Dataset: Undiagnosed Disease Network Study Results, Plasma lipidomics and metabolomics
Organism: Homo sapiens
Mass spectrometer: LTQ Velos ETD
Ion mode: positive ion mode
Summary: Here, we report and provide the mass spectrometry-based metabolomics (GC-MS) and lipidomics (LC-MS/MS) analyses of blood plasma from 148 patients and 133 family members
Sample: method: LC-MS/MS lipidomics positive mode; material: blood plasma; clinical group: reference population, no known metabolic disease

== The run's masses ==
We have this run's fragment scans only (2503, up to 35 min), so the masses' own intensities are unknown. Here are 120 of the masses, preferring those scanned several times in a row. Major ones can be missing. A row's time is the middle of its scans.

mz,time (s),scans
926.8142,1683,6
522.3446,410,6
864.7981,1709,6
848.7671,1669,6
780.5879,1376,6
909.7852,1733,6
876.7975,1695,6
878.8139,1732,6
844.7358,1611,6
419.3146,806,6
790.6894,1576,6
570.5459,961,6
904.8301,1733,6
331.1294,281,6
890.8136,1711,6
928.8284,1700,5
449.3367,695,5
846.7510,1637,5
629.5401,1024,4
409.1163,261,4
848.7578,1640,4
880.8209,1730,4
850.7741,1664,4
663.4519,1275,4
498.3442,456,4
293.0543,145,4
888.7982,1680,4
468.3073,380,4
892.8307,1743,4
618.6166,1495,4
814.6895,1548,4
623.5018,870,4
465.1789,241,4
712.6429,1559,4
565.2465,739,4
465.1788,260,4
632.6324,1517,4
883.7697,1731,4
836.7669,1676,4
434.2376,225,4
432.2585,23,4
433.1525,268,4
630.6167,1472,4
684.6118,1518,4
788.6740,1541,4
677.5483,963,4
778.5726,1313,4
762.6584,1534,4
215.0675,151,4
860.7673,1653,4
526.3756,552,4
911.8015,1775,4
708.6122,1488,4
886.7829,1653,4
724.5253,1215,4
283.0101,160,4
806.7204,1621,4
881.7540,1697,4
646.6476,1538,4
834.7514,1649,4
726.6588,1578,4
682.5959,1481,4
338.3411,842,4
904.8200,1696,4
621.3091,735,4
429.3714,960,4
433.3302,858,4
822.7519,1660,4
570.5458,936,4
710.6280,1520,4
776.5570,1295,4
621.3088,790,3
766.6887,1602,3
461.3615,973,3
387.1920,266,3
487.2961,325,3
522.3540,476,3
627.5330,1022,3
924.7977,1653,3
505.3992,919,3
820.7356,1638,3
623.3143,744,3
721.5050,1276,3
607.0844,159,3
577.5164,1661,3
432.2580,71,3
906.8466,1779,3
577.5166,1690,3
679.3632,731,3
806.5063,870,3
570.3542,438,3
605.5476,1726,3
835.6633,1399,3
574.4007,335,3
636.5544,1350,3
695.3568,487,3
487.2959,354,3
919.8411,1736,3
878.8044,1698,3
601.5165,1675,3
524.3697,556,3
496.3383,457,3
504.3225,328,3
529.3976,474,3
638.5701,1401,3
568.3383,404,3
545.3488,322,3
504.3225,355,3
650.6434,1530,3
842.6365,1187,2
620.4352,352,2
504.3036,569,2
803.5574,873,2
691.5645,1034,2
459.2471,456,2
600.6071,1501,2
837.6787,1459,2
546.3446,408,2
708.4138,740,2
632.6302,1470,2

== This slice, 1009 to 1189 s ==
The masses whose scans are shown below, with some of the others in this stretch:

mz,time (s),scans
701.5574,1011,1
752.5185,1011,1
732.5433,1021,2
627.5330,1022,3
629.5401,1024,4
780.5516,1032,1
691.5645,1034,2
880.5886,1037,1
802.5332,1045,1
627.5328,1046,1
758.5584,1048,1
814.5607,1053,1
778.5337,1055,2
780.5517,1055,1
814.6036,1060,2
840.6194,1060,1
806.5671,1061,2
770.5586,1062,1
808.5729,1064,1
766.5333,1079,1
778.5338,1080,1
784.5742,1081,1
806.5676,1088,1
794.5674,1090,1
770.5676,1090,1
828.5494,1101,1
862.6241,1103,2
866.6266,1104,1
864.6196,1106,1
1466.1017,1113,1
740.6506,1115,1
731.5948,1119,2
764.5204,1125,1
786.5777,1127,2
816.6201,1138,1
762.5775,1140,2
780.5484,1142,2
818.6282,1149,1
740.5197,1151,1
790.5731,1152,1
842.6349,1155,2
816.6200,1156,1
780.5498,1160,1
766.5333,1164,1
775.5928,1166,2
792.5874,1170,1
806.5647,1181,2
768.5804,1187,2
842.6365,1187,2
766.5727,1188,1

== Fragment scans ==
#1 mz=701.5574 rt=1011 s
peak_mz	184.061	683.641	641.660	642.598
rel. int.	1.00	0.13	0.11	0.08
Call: Tentative composition C39H78N2O6P+.

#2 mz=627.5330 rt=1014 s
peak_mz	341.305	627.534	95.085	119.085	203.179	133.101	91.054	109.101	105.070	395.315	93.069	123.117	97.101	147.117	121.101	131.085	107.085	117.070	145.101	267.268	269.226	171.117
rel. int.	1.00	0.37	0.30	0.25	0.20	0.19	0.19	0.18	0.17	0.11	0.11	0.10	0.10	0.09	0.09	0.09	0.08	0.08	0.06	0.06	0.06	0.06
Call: Tentative composition C41H71O4+.
Peaks: 91.054 C7H7+; 93.069 C7H9+; 95.085 C7H11+; 97.101 C7H13+; 105.070 C8H9+; 107.085 C8H11+; 109.101 C8H13+; 117.070 C9H9+; 119.085 C9H11+; 121.101 C9H13+; 123.117 C9H15+; 131.085 C10H11+; 133.101 C10H13+; 145.101 C11H13+; 147.117 C11H15+; 171.117 C13H15+; 203.179 C15H23+; 267.268 C18H35O+; 269.226 C20H29+; 341.305 C21H41O3+; 395.315 C24H43O4+; 627.534 precursor

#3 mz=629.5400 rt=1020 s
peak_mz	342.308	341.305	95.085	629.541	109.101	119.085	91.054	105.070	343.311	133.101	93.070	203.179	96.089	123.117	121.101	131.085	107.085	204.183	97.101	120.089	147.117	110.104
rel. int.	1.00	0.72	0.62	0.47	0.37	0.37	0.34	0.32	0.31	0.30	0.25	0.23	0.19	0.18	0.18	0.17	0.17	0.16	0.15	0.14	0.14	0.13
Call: Tentative composition C41H71O4+. The selected precursor is its M+2 isotope peak. Estimated probability 0.84.

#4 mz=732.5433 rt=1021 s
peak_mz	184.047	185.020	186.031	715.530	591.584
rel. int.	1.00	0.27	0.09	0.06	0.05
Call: Tentative composition C40H77NO8P+. The selected precursor is its M+2 isotope peak.

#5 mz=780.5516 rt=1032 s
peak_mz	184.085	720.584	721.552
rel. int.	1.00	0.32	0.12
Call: Tentative composition C44H79NO8P+. This scan alone may not settle the call. Estimated probability 0.66.
Peaks: 721.552 C43H78O6P+ (CHNO2 lost)

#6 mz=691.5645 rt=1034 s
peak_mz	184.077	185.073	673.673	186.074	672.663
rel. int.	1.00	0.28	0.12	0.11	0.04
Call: Likely inorganic or metal-containing ion. This scan alone may not settle the call. Estimated probability 0.78.

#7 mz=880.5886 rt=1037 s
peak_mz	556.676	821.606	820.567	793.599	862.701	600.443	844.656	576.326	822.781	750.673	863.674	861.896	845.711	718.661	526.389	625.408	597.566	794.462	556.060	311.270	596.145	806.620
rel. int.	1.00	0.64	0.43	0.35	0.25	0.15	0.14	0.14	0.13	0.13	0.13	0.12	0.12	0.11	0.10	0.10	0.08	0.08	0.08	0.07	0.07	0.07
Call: Tentative composition C45H87NO13P+.

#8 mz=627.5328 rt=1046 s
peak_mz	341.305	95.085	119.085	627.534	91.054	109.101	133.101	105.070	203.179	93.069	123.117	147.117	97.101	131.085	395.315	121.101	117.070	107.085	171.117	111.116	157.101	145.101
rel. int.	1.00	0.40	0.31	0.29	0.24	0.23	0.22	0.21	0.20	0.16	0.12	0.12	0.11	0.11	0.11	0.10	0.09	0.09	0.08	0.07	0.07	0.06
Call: Tentative composition C41H71O4+.
Peaks: 91.054 C7H7+; 93.069 C7H9+; 95.085 C7H11+; 97.101 C7H13+; 105.070 C8H9+; 107.085 C8H11+; 109.101 C8H13+; 111.116 C8H15+; 117.070 C9H9+; 119.085 C9H11+; 121.101 C9H13+; 123.117 C9H15+; 131.085 C10H11+; 133.101 C10H13+; 145.101 C11H13+; 147.117 C11H15+; 157.101 C12H13+; 171.117 C13H15+; 203.179 C15H23+; 341.305 C21H41O3+; 395.315 C24H43O4+; 627.534 precursor

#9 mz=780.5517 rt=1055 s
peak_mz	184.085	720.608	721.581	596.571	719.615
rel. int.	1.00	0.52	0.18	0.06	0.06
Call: Tentative composition C44H79NO8P+. Estimated probability 0.85. Likely class: Glycerophospholipids.

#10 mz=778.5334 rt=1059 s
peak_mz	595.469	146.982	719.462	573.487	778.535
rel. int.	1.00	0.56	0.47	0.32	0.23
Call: Tentative composition C42H78NNaO8P+. Estimated probability 0.51.
Peaks: 146.982 C2H5NaO4P+; 573.487 C37H65O4+; 719.462 C39H69NaO8P+ (C3H9N lost); 778.535 precursor

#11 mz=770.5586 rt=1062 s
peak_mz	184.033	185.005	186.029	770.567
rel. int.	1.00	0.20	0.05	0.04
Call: Tentative composition C43H79NO8P+. The selected precursor is its M+2 isotope peak.

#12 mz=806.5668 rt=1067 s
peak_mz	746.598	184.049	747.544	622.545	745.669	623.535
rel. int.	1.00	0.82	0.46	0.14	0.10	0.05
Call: Tentative composition C46H81NO8P+.

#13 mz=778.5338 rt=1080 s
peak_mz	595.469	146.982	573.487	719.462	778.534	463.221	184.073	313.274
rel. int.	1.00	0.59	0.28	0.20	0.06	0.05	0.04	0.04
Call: Tentative composition C42H78NNaO8P+. Estimated probability 0.51.
Peaks: 146.982 C2H5NaO4P+; 313.274 C19H37O3+; 463.221 C23H37NaO6P+; 573.487 C37H65O4+; 719.462 C39H69NaO8P+ (C3H9N lost); 778.534 precursor

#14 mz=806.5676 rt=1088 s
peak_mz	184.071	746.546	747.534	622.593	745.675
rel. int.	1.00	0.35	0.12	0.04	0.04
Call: Composition C46H81NO8P+; not identified further.

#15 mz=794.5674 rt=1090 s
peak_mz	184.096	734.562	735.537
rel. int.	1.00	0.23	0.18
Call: C45H81NO8P+; most likely C45H80NO8P as [M+H]+. No structure assigned. This scan alone may not settle the call. Estimated probability 0.77.
Peaks: 184.096 C9H14NO3+; 734.562 C44H79O6P+•

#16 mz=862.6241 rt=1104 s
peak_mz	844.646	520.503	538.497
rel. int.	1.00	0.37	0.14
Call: Composition C46H88NO13+; not identified further. This scan alone may not settle the call. Some main peaks are unassigned, so the spectrum may be mixed.

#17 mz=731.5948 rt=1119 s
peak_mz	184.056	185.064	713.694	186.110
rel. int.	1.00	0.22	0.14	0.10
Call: Tentative composition C41H82N2O6P+. The selected precursor is its M+2 isotope peak.

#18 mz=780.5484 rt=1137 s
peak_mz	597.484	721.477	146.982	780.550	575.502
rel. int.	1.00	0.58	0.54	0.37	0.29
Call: C42H80NNaO8P+; most likely C42H80NO8P as [M+Na]+. No structure assigned. Estimated probability 0.82.
Peaks: 146.982 C2H5NaO4P+; 721.477 C39H71NaO8P+ (C3H9N lost); 780.550 precursor

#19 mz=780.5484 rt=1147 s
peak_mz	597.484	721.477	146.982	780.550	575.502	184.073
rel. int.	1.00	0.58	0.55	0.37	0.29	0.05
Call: C42H80NNaO8P+; most likely C42H80NO8P as [M+Na]+. No structure assigned. Estimated probability 0.83. Likely class: Glycerophospholipids.
Peaks: 146.982 C2H5NaO4P+; 575.502 C37H67O4+; 721.477 C39H71NaO8P+ (C3H9N lost); 780.550 precursor

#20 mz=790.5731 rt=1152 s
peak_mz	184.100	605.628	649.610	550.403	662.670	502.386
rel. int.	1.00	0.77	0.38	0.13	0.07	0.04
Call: Tentative composition C46H81NO7P+. This scan alone may not settle the call.

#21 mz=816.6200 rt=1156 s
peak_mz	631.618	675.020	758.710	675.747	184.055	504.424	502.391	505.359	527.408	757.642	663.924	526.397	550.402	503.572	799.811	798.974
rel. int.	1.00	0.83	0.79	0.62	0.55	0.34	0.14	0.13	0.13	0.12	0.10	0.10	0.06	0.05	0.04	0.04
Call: Tentative composition C44H87N3O8P+. Another ion of the same compound would help confirm this.

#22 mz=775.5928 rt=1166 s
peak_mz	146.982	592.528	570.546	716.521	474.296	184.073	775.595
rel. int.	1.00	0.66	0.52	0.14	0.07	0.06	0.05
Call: Tentative composition C42H84N2O8P+. This scan alone may not settle the call. Estimated probability 0.76.
Peaks: 184.073 C5H15NO4P+; 474.296 C24H45NO6P+; 570.546 C35H72NO4+; 592.528 C37H70NO4+ (C5H14NO4P lost); 716.521 C39H75NO8P+ (C3H9N lost); 775.595 precursor

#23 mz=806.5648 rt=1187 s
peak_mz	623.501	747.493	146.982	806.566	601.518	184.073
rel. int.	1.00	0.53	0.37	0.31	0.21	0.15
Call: Likely the lipid PC 36:3 (C44H82NO8P, [M+Na]+). Estimated probability 0.84.
Peaks: 146.982 C2H5NaO4P+; 601.518 C39H69O4+; 747.493 C41H73NaO8P+ (C3H9N lost); 806.566 precursor

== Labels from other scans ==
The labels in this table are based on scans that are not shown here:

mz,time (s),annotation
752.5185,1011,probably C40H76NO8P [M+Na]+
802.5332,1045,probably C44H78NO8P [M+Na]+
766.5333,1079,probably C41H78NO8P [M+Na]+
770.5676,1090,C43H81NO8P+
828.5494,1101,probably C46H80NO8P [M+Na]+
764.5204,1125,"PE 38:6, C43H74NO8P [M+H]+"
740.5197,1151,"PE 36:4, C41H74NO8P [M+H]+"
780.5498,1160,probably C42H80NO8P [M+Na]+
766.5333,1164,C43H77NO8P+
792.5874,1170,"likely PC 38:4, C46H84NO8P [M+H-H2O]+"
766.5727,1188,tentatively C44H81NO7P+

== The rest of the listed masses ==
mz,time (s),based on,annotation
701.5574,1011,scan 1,tentatively C39H78N2O6P+
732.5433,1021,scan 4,perhaps an isotope peak of C40H77NO8P+
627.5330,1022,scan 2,tentatively C41H71O4+
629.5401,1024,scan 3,perhaps an isotope peak of C41H71O4+
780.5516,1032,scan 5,tentatively C44H79NO8P+
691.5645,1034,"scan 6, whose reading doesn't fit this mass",no label
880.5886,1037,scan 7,tentatively C45H87NO13P+
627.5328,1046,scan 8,tentatively C41H71O4+
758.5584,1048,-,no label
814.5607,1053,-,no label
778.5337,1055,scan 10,tentatively C42H78NNaO8P+
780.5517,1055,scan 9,tentatively C44H79NO8P+
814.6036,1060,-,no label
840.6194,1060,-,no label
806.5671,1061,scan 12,tentatively C46H81NO8P+
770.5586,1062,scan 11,perhaps an isotope peak of C43H79NO8P+
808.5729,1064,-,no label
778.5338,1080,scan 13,tentatively C42H78NNaO8P+
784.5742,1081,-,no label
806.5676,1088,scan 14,probably C46H81NO8P+
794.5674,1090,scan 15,probably C45H80NO8P [M+H]+
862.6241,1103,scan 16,probably C46H88NO13+ (the spectrum may be mixed)
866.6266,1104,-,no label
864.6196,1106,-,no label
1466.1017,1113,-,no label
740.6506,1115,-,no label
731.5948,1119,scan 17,perhaps an isotope peak of C41H82N2O6P+
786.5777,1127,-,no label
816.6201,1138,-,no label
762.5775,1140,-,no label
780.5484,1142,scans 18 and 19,probably C42H80NO8P [M+Na]+
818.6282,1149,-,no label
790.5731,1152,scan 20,tentatively C46H81NO7P+
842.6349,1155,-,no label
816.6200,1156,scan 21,tentatively C44H87N3O8P+
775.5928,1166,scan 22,tentatively C42H84N2O8P+
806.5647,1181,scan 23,"likely PC 36:3, C44H82NO8P [M+Na]+"
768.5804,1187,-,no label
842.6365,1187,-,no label